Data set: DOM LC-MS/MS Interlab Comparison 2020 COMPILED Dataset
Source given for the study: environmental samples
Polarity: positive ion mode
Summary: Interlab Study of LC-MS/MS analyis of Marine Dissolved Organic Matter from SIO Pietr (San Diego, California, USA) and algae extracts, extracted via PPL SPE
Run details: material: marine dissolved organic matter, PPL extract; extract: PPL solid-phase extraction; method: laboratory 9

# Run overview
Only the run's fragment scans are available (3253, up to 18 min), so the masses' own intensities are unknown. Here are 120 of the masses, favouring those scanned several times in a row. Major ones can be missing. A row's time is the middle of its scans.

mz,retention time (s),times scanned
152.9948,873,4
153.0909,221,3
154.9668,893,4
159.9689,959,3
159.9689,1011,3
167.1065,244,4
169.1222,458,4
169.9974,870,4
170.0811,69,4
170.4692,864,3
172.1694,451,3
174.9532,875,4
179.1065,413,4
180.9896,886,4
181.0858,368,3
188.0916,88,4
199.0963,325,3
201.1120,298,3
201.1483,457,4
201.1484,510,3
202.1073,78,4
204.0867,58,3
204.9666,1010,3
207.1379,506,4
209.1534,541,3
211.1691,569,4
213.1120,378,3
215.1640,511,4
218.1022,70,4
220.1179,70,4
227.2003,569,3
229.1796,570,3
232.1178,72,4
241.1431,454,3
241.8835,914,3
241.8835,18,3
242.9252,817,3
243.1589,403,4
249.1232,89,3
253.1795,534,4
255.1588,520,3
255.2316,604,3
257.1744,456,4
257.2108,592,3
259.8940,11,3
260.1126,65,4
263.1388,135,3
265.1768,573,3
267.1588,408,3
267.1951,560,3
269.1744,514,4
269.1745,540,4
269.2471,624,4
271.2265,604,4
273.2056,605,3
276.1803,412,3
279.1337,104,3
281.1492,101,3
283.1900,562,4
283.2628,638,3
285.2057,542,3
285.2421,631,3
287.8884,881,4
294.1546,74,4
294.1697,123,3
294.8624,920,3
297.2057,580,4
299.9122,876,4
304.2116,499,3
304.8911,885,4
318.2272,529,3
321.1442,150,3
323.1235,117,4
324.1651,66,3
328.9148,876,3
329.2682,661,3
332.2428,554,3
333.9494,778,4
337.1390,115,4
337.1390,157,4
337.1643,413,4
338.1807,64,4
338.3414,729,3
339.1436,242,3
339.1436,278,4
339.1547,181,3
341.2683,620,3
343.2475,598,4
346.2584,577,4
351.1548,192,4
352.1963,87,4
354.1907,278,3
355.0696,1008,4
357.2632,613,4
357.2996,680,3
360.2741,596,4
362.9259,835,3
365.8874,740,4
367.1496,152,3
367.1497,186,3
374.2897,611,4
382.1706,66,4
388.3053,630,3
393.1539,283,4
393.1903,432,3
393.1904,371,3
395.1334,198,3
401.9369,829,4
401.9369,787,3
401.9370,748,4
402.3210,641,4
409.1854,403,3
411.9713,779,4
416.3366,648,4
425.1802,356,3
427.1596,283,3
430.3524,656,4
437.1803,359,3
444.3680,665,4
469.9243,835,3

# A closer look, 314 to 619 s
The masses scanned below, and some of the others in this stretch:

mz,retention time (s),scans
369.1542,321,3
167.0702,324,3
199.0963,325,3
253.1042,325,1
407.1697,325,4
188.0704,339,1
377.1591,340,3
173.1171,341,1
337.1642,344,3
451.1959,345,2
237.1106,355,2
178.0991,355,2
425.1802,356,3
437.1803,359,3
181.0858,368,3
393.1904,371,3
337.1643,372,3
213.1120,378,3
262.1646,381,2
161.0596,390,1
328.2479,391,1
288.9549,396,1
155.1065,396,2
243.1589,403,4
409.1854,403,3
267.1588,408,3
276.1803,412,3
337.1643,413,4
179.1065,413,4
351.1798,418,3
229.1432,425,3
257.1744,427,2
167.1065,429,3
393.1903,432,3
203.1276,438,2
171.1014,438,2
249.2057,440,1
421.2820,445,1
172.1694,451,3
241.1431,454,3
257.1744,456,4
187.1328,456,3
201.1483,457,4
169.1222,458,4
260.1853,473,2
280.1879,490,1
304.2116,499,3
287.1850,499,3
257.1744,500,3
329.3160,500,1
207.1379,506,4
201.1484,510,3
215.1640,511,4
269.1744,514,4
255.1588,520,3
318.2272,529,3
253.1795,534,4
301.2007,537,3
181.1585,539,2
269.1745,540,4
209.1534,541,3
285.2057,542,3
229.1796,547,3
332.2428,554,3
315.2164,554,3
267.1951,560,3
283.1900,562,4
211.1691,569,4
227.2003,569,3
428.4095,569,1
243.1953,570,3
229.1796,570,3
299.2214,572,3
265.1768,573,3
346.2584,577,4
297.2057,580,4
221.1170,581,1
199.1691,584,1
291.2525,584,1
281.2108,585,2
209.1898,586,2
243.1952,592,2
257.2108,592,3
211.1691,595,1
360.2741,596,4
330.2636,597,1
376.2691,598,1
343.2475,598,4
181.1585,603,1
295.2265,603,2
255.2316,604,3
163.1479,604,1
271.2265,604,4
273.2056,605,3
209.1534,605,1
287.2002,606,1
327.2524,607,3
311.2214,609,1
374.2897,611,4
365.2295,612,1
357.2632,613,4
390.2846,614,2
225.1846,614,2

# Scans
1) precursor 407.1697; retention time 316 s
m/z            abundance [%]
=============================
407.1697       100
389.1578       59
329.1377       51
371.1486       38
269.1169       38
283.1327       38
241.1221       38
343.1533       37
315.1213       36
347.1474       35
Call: C21H27O8+; most likely C21H26O8 as [M+H]+. No structure assigned.

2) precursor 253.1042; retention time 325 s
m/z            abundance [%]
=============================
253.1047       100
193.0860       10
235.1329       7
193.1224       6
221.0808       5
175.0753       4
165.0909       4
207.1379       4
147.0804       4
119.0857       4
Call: Composition C11H18NaO5+; not identified further. Another ion of the same compound would help confirm this. Estimated probability 0.97.
Peak assignments:
253.1047: C11H18NaO5+ precursor
193.0860: C11H13O3+
175.0753: C11H11O2+
165.0909: C10H13O2+
147.0804: C10H11O+
119.0857: C9H11+

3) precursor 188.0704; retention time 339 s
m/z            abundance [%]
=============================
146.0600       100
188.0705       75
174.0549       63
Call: Composition C11H10NO2+; not identified further. Estimated probability 1.00.
Peak assignments:
188.0705: C11H10NO2+ precursor
174.0549: C10H8NO2+ loss of CH2
146.0600: C9H8NO+ loss of C2H2O

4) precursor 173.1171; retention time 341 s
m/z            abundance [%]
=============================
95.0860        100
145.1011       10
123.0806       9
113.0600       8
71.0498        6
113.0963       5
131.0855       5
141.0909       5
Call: C9H17O3+; most likely C9H16O3 as [M+H]+. No structure assigned. Estimated probability 0.94.
Peak assignments:
141.0909: C8H13O2+ loss of CH4O
123.0806: C8H11O+
113.0963: C7H13O+ loss of C2H4O2
113.0600: C6H9O2+ loss of C3H8O
95.0860: C7H11+ loss of C2H6O3
71.0498: C4H7O+ loss of C5H10O2

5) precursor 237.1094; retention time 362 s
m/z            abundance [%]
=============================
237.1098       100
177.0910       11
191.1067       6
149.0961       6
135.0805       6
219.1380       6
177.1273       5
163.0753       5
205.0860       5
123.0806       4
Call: Composition C11H18NaO4+; not identified further. Another ion of the same compound would help confirm this. Estimated probability 0.91.
Peak assignments:
237.1098: C11H18NaO4+ precursor
177.0910: C11H13O2+
163.0753: C10H11O2+
149.0961: C10H13O+
135.0805: C9H11O+
123.0806: C8H11O+ loss of C3H7NaO3

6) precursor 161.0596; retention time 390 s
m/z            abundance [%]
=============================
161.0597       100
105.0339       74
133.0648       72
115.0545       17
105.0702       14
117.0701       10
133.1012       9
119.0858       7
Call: Tentatively 3-Benzoylpropionic acid, O=C(O)CCC(=O)c1ccccc1 or a related isomer (C10H10O3, [M+H-H2O]+). Estimated probability 0.52.
Candidates for C10H10O3 [M+H-H2O]+, with the chance of each:
3-Benzoylpropionic acid, O=C(O)CCC(=O)c1ccccc1, p=48%
none of these, p=52%
Peak assignments:
161.0597: C10H9O2+ precursor
133.0648: C9H9O+ loss of CO
117.0701: C9H9+ loss of CO2
115.0545: C9H7+ loss of CH2O2
105.0702: C8H9+ loss of C2O2
105.0339: C7H5O+ loss of C3H4O

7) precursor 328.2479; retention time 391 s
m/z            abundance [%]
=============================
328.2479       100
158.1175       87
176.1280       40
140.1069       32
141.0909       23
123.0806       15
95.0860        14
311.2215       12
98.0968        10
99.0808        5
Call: Likely CC(C)CC1NC(=O)CCCCCCCC(C)OC(=O)CC1O or a close isomer (C18H33NO4, [M+H]+). Estimated probability 0.75.
Candidates for C18H33NO4 [M+H]+, with the chance of each:
CC(C)CC1NC(=O)CCCCCCCC(C)OC(=O)CC1O, p=31%
none of these, p=69%
Peak assignments:
328.2479: C18H34NO4+ precursor
311.2215: C18H31O4+ loss of NH3
176.1280: C8H18NO3+ loss of C10H16O
158.1175: C8H16NO2+ loss of C10H18O2
141.0909: C8H13O2+ loss of C10H21NO2
140.1069: C8H14NO+ loss of C10H20O3
123.0806: C8H11O+
99.0808: C6H11O+
98.0968: C6H12N+
95.0860: C7H11+

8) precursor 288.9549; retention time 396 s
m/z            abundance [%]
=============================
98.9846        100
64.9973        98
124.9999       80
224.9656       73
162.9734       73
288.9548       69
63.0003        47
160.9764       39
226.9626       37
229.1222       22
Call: Unknown.

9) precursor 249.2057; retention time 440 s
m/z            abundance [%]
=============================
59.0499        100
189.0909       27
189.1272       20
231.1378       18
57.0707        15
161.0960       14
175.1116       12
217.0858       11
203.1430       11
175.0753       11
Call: C13H29O4+; most likely C13H28O4 as [M+H]+. No structure assigned.

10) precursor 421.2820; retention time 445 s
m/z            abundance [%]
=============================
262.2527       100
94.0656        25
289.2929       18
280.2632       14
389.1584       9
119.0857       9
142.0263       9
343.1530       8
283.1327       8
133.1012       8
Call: Neutral losses: C2H8NO4P to 280.2632. Low-mass fragments fit 133.1012 C10H13+, 119.0857 C9H11+, 94.0656 C6H8N+.

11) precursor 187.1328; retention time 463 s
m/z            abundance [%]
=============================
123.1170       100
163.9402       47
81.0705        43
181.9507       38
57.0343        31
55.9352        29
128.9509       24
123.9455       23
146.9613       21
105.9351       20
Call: Composition C10H19O3+; not identified further. May be an in-source fragment.

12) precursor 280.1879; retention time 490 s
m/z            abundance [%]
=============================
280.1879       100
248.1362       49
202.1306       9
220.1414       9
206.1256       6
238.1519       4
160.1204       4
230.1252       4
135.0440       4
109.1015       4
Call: Composition C14H27NNaO3+; not identified further. Another ion of the same compound would help confirm this.

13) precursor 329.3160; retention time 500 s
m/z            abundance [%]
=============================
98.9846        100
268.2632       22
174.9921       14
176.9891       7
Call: C19H41N2O2+; most likely C19H40N2O2 as [M+H]+. No structure assigned. Much of the strong signal is not assigned to this ion.

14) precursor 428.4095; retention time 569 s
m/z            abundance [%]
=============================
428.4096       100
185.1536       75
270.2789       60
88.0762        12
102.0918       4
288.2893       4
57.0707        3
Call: Tentative composition C26H54NO3+. Estimated probability 0.59.
Peak assignments:
428.4096: C26H54NO3+ precursor
270.2789: C17H36NO+ loss of C9H18O2
185.1536: C11H21O2+
102.0918: C5H12NO+
88.0762: C4H10NO+
57.0707: C4H9+

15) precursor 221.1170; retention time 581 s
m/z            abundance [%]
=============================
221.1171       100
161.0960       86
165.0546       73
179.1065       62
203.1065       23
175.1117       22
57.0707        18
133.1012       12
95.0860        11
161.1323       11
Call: C13H17O3+; most likely C13H16O3 as [M+H]+. No structure assigned. Estimated probability 0.78.
Candidates for C13H16O3 [M+H]+, with the chance of each:
CC(=O)C=CC12OC1(C)C=CC(=O)C2(C)C, p=29%
7-tert-butyl-1-oxaspiro[4.5]deca-6,9-diene-2,8-dione, CC(C)(C)C1=CC2(C=CC1=O)CCC(=O)O2, p=5%
none of these, p=66%
Peak assignments:
221.1171: C13H17O3+ precursor
203.1065: C13H15O2+ loss of H2O
179.1065: C11H15O2+ loss of C2H2O
175.1117: C12H15O+ loss of CH2O2
165.0546: C9H9O3+ loss of C4H8
161.0960: C11H13O+ loss of C2H4O2
133.1012: C10H13+ loss of C3H4O3
95.0860: C7H11+ loss of C6H6O3
57.0707: C4H9+ loss of C9H8O3

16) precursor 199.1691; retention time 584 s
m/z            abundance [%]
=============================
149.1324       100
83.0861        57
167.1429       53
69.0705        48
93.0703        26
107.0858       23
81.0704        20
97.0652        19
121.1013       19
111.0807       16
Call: Composition C12H23O2+; not identified further. Estimated probability 1.00.
Peak assignments:
167.1429: C11H19O+ loss of CH4O
149.1324: C11H17+
121.1013: C9H13+
111.0807: C7H11O+ loss of C5H12O
107.0858: C8H11+
97.0652: C6H9O+ loss of C6H14O
93.0703: C7H9+
83.0861: C6H11+ loss of C6H12O2
81.0704: C6H9+ loss of C6H14O2
69.0705: C5H9+ loss of C7H14O2

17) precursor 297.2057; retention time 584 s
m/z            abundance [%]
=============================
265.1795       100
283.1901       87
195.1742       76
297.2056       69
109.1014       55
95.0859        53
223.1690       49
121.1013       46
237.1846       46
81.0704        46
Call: Tentative composition C17H29O4+. Estimated probability 0.80.
Peak assignments:
297.2056: C17H29O4+ precursor
283.1901: C16H27O4+ loss of CH2
237.1846: C15H25O2+ loss of C2H4O2
223.1690: C14H23O2+ loss of C3H6O2
195.1742: C13H23O+ loss of C4H6O3
121.1013: C9H13+ loss of C8H16O4
109.1014: C8H13+ loss of C9H16O4
95.0859: C7H11+
81.0704: C6H9+

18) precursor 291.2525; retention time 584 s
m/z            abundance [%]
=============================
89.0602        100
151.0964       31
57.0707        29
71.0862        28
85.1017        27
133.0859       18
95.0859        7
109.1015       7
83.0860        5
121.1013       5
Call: Tentatively 2-[2-(2-decoxyethoxy)ethoxy]ethanol, CCCCCCCCCCOCCOCCOCCO or a related isomer (C16H34O4, [M+H]+). Estimated probability 0.67. Class: Organooxygen compounds.
Peak assignments:
151.0964: C6H15O4+ loss of C10H20
121.1013: C9H13+
109.1015: C8H13+
95.0859: C7H11+
85.1017: C6H13+
83.0860: C6H11+
71.0862: C5H11+
57.0707: C4H9+

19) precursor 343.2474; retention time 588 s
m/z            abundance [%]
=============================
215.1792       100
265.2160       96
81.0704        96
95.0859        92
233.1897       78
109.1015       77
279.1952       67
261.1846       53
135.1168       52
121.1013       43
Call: C19H35O5+; most likely C19H34O5 as [M+H]+. No structure assigned. Estimated probability 0.95. Class: Fatty Acyls.
Peak assignments:
265.2160: C17H29O2+ loss of C2H6O3
261.1846: C17H25O2+
233.1897: C16H25O+
215.1792: C16H23+
135.1168: C10H15+
121.1013: C9H13+
109.1015: C8H13+
95.0859: C7H11+
81.0704: C6H9+

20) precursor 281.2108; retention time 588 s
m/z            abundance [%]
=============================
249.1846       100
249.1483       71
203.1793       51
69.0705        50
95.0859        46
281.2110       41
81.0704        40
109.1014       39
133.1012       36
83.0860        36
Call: Composition C17H29O3+; not identified further. Estimated probability 0.99.
Peak assignments:
281.2110: C17H29O3+ precursor
249.1846: C16H25O2+ loss of CH4O
203.1793: C15H23+ loss of C2H6O3
133.1012: C10H13+ loss of C7H16O3
109.1014: C8H13+ loss of C9H16O3
95.0859: C7H11+ loss of C10H18O3
83.0860: C6H11+ loss of C11H18O3
81.0704: C6H9+
69.0705: C5H9+

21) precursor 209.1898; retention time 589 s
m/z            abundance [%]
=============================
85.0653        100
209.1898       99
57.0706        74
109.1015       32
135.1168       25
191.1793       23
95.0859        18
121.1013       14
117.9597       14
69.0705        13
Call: Composition C14H25O+; not identified further. Estimated probability 1.00.
Candidates for C14H24O [M+H]+, with the chance of each:
7,11-dimethyldodeca-6,10-dien-5-one, CCCCC(=O)C=C(C)CCC=C(C)C, p=21%
2,6,10-trimethylundeca-5,9-dien-4-one, CC(C)=CCCC(C)=CC(=O)CC(C)C, p=3%
none of these, p=76%
Peak assignments:
209.1898: C14H25O+ precursor
191.1793: C14H23+ loss of H2O
135.1168: C10H15+ loss of C4H10O
121.1013: C9H13+ loss of C5H12O
109.1015: C8H13+ loss of C6H12O
95.0859: C7H11+ loss of C7H14O
85.0653: C5H9O+ loss of C9H16
69.0705: C5H9+ loss of C9H16O
57.0706: C4H9+ loss of C10H16O

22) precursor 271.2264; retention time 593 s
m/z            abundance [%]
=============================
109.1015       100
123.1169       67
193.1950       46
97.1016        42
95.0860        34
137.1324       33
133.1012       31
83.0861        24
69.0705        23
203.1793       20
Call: C16H31O3+; most likely C16H30O3 as [M+H]+. No structure assigned. Estimated probability 0.90.
Peak assignments:
203.1793: C15H23+
193.1950: C14H25+ loss of C2H6O3
137.1324: C10H17+ loss of C6H14O3
133.1012: C10H13+
123.1169: C9H15+ loss of C7H16O3
109.1015: C8H13+ loss of C8H18O3
97.1016: C7H13+ loss of C9H18O3
95.0860: C7H11+ loss of C9H20O3
83.0861: C6H11+ loss of C10H20O3
69.0705: C5H9+

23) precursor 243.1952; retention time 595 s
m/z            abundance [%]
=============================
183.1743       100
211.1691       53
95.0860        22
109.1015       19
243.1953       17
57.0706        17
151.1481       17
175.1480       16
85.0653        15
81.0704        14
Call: Composition C14H27O3+; not identified further. Estimated probability 1.00.
Peak assignments:
243.1953: C14H27O3+ precursor
211.1691: C13H23O2+ loss of CH4O
183.1743: C12H23O+ loss of C2H4O2
175.1480: C13H19+
151.1481: C11H19+ loss of C3H8O3
109.1015: C8H13+ loss of C6H14O3
95.0860: C7H11+ loss of C7H16O3
85.0653: C5H9O+ loss of C9H18O2
81.0704: C6H9+ loss of C8H18O3
57.0706: C4H9+ loss of C10H18O3

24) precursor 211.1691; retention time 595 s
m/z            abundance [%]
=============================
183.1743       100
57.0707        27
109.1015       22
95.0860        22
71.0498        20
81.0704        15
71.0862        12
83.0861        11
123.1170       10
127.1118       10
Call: Composition C13H23O2+; not identified further. Estimated probability 1.00.
Peak assignments:
183.1743: C12H23O+ loss of CO
127.1118: C8H15O+ loss of C5H8O
123.1170: C9H15+ loss of C4H8O2
109.1015: C8H13+ loss of C5H10O2
95.0860: C7H11+ loss of C6H12O2
83.0861: C6H11+ loss of C7H12O2
81.0704: C6H9+ loss of C7H14O2
71.0862: C5H11+ loss of C8H12O2
71.0498: C4H7O+ loss of C9H16O
57.0707: C4H9+ loss of C9H14O2

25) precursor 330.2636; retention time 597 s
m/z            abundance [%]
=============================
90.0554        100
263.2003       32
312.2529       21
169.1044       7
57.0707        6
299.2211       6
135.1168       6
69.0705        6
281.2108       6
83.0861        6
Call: Composition C18H36NO4+; not identified further. Estimated probability 1.00.
Peak assignments:
263.2003: C17H27O2+
135.1168: C10H15+
90.0554: C3H8NO2+
83.0861: C6H11+
69.0705: C5H9+
57.0707: C4H9+

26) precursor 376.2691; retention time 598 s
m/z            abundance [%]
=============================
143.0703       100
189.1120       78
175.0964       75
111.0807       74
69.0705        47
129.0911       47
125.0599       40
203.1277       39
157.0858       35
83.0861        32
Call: C19H38NO6+; most likely C19H34O6 as [M+NH4]+. No structure assigned. Estimated probability 0.98. Class: Fatty Acyls.
Peak assignments:
203.1277: C10H19O4+ loss of C9H19NO2
189.1120: C9H17O4+ loss of C10H21NO2
175.0964: C8H15O4+
157.0858: C8H13O3+
143.0703: C7H11O3+
129.0911: C7H13O2+
125.0599: C7H9O2+
111.0807: C7H11O+
83.0861: C6H11+
69.0705: C5H9+

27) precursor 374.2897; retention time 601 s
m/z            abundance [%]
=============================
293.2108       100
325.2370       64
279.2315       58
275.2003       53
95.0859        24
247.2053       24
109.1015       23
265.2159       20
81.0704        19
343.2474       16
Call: C20H40NO5+; most likely C20H36O5 as [M+NH4]+. No structure assigned.

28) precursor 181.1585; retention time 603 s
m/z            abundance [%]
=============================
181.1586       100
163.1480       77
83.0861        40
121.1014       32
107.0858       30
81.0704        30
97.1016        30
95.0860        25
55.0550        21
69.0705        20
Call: Composition C12H21O+; not identified further. Estimated probability 1.00.
Peak assignments:
181.1586: C12H21O+ precursor
163.1480: C12H19+ loss of H2O
121.1014: C9H13+ loss of C3H8O
107.0858: C8H11+ loss of C4H10O
97.1016: C7H13+ loss of C5H8O
95.0860: C7H11+ loss of C5H10O
83.0861: C6H11+ loss of C6H10O
81.0704: C6H9+ loss of C6H12O
69.0705: C5H9+ loss of C7H12O
55.0550: C4H7+ loss of C8H14O

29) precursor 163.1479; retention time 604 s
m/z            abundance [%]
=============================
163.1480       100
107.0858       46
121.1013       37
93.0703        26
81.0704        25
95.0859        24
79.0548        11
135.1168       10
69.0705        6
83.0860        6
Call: Composition C12H19+; not identified further. Estimated probability 1.00.
Peak assignments:
163.1480: C12H19+ precursor
135.1168: C10H15+ loss of C2H4
121.1013: C9H13+ loss of C3H6
107.0858: C8H11+ loss of C4H8
95.0859: C7H11+ loss of C5H8
93.0703: C7H9+ loss of C5H10
83.0860: C6H11+ loss of C6H8
81.0704: C6H9+ loss of C6H10
79.0548: C6H7+ loss of C6H12
69.0705: C5H9+ loss of C7H10

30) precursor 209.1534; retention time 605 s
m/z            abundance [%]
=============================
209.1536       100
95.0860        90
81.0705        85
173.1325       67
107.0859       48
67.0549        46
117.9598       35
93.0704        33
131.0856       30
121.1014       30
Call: Composition C13H21O2+; not identified further. May be an in-source fragment. Estimated probability 1.00.
Peak assignments:
209.1536: C13H21O2+ precursor
173.1325: C13H17+ loss of 2 H2O
131.0856: C10H11+
121.1014: C9H13+ loss of C4H8O2
107.0859: C8H11+ loss of C5H10O2
95.0860: C7H11+ loss of C6H10O2
93.0704: C7H9+ loss of C6H12O2
81.0705: C6H9+ loss of C7H12O2
67.0549: C5H7+ loss of C8H14O2

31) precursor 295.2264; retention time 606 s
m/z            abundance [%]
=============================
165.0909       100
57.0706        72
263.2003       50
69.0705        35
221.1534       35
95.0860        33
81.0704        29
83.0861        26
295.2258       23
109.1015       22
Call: Composition C18H31O3+; not identified further. Estimated probability 1.00.
Peak assignments:
295.2258: C18H31O3+ precursor
263.2003: C17H27O2+ loss of CH4O
221.1534: C14H21O2+ loss of C4H10O
165.0909: C10H13O2+ loss of C8H18O
109.1015: C8H13+ loss of C10H18O3
95.0860: C7H11+
83.0861: C6H11+
81.0704: C6H9+
69.0705: C5H9+
57.0706: C4H9+

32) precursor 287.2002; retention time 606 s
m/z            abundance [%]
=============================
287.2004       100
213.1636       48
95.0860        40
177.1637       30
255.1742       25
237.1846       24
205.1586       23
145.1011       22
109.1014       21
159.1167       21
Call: Composition C19H27O2+; not identified further. Estimated probability 1.00.
Peak assignments:
287.2004: C19H27O2+ precursor
255.1742: C18H23O+ loss of CH4O
237.1846: C15H25O2+ loss of C4H2
213.1636: C16H21+ loss of C3H6O2
205.1586: C14H21O+ loss of C5H6O
177.1637: C13H21+ loss of C6H6O2
159.1167: C12H15+ loss of C7H12O2
145.1011: C11H13+ loss of C8H14O2
109.1014: C8H13+ loss of C11H14O2
95.0860: C7H11+ loss of C12H16O2

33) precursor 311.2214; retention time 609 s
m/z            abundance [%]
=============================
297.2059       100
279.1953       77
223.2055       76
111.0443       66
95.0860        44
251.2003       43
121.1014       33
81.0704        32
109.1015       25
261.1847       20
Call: Composition C18H31O4+; not identified further. Estimated probability 1.00.
Peak assignments:
297.2059: C17H29O4+ loss of CH2
279.1953: C17H27O3+ loss of CH4O
261.1847: C17H25O2+
251.2003: C16H27O2+ loss of C2H4O2
223.2055: C15H27O+ loss of C3H4O3
121.1014: C9H13+ loss of C9H18O4
111.0443: C6H7O2+
109.1015: C8H13+
95.0860: C7H11+
81.0704: C6H9+

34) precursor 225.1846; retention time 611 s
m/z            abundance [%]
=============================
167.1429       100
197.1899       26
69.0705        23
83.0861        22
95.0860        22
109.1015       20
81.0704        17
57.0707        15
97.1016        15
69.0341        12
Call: Composition C14H25O2+; not identified further. Estimated probability 0.99.
Peak assignments:
197.1899: C13H25O+ loss of CO
167.1429: C11H19O+ loss of C3H6O
109.1015: C8H13+ loss of C6H12O2
97.1016: C7H13+ loss of C7H12O2
95.0860: C7H11+ loss of C7H14O2
83.0861: C6H11+ loss of C8H14O2
81.0704: C6H9+ loss of C8H16O2
69.0705: C5H9+ loss of C9H16O2
69.0341: C4H5O+ loss of C10H20O
57.0707: C4H9+ loss of C10H16O2

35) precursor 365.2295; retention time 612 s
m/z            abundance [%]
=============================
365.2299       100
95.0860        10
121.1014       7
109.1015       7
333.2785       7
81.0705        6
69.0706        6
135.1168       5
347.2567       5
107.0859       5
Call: Composition C19H34NaO5+; not identified further. Another ion of the same compound would help confirm this. Estimated probability 0.97.
Peak assignments:
365.2299: C19H34NaO5+ precursor
135.1168: C10H15+
121.1014: C9H13+
109.1015: C8H13+
107.0859: C8H11+
95.0860: C7H11+
81.0705: C6H9+
69.0706: C5H9+

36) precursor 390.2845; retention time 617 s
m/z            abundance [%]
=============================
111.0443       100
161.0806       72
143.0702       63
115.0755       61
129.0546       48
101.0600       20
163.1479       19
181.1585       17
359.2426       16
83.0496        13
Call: C20H40NO6+; most likely C20H36O6 as [M+NH4]+. No structure assigned. Estimated probability 0.98. Class: Fatty Acyls.
Peak assignments:
181.1585: C12H21O+
163.1479: C12H19+
161.0806: C7H13O4+
143.0702: C7H11O3+
129.0546: C6H9O3+
115.0755: C6H11O2+
111.0443: C6H7O2+
101.0600: C5H9O2+
83.0496: C5H7O+

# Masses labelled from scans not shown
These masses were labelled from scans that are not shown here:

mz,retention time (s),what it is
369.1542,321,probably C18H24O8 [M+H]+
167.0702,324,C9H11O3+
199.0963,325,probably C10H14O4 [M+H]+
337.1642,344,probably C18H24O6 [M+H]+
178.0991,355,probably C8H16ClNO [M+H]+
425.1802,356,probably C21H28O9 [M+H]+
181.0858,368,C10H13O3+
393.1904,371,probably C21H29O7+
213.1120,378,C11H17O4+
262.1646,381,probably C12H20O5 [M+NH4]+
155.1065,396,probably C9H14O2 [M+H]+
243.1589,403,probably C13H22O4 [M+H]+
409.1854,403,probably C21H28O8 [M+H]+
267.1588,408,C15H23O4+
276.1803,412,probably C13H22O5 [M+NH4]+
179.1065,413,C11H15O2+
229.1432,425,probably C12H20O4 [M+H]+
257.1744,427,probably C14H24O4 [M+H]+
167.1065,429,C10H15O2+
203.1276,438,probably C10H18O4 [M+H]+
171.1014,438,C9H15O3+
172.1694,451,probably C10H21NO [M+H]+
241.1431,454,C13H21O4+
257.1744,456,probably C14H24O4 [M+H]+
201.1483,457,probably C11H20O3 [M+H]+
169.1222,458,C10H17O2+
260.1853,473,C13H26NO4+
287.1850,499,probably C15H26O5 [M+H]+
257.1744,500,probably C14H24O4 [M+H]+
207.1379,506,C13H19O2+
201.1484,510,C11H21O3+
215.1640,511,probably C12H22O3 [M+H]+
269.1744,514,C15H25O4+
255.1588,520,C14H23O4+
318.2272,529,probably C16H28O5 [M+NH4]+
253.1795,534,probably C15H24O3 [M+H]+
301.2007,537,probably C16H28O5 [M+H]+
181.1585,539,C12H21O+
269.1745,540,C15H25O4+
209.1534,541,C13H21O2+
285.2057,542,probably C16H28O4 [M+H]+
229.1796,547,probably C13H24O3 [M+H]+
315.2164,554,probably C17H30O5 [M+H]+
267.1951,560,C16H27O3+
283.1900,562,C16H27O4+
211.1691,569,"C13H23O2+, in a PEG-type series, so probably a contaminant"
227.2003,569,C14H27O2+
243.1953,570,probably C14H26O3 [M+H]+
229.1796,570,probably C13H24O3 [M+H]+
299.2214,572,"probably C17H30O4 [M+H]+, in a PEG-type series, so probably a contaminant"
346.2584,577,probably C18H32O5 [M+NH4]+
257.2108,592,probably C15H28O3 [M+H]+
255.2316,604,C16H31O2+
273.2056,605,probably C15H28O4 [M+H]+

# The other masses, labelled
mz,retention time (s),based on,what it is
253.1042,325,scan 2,probably C11H18NaO5+
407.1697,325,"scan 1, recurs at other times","probably C21H26O8 [M+H]+ (perhaps background, or a peak's tail)"
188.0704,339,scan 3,C11H10NO2+
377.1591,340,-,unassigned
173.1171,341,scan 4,probably C9H16O3 [M+H]+
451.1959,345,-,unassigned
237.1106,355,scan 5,probably C11H18NaO4+
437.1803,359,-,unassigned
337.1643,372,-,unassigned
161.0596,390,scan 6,"tentatively 3-Benzoylpropionic acid or an isomer, C10H10O3 [M+H-H2O]+"
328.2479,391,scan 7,"likely CC(C)CC1NC(=O)CCCCCCCC(C)OC(=O)CC1O or an isomer, C18H33NO4 [M+H]+"
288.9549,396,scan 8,unassigned
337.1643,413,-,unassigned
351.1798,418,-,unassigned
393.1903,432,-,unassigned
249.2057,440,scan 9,probably C13H28O4 [M+H]+
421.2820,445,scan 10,unassigned
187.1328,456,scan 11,probably C10H19O3+
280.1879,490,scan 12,probably C14H27NNaO3+
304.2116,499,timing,probably [M+NH4]+ of the molecule that gives 287.1850 (C15H26O5)
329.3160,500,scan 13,probably C19H40N2O2 [M+H]+ (the spectrum may be mixed)
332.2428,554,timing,probably [M+NH4]+ of the molecule that gives 315.2164 (C17H30O5)
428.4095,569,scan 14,tentatively C26H54NO3+
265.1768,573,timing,probably [M+Na]+ of the molecule that gives 243.1953 (C14H26O3)
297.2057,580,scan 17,tentatively C17H29O4+
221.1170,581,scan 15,probably C13H16O3 [M+H]+
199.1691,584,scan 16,C12H23O2+
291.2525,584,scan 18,"tentatively 2-[2-(2-decoxyethoxy)ethoxy]ethanol or an isomer, C16H34O4 [M+H]+, usually a lab contaminant"
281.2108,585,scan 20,C17H29O3+
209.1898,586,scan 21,C14H25O+
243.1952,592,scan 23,C14H27O3+
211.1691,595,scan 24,"C13H23O2+, in a PEG-type series, so probably a contaminant"
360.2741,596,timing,"probably [M+NH4]+ of the molecule that gives 343.2475 (C19H34O5), in a PEG-type series, so probably a contaminant"
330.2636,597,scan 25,C18H36NO4+
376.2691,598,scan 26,probably C19H34O6 [M+NH4]+
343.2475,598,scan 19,"probably C19H34O5 [M+H]+, in a PEG-type series, so probably a contaminant"
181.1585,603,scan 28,C12H21O+
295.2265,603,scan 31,C18H31O3+
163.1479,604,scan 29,C12H19+
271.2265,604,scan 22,probably C16H30O3 [M+H]+
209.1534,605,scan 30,C13H21O2+
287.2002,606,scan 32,C19H27O2+
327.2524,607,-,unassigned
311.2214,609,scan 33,C18H31O4+
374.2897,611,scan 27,probably C20H36O5 [M+NH4]+
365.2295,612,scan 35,probably C19H34NaO5+
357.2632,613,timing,probably [M+H]+ of the molecule that gives 374.2897 (C20H36O5)
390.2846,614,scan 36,probably C20H36O6 [M+NH4]+
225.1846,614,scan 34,C14H25O2+

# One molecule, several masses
- At 499 s, 2 masses probably come from one molecule, C15H26O5: 287.1850 [M+H]+ and 304.2116 [M+NH4]+.
- At 554 s, 2 masses probably come from one molecule, C17H30O5: 315.2164 [M+H]+ and 332.2428 [M+NH4]+.
- At 570 s, 2 masses probably come from one molecule, C14H26O3: 243.1953 [M+H]+ and 265.1768 [M+Na]+.
- At 598 s, 2 masses probably come from one molecule, C19H34O5, in a PEG-type series, so probably a contaminant: 343.2475 [M+H]+ and 360.2741 [M+NH4]+.
- At 611 s, 2 masses probably come from one molecule, C20H36O5: 374.2897 [M+NH4]+ and 357.2632 [M+H]+.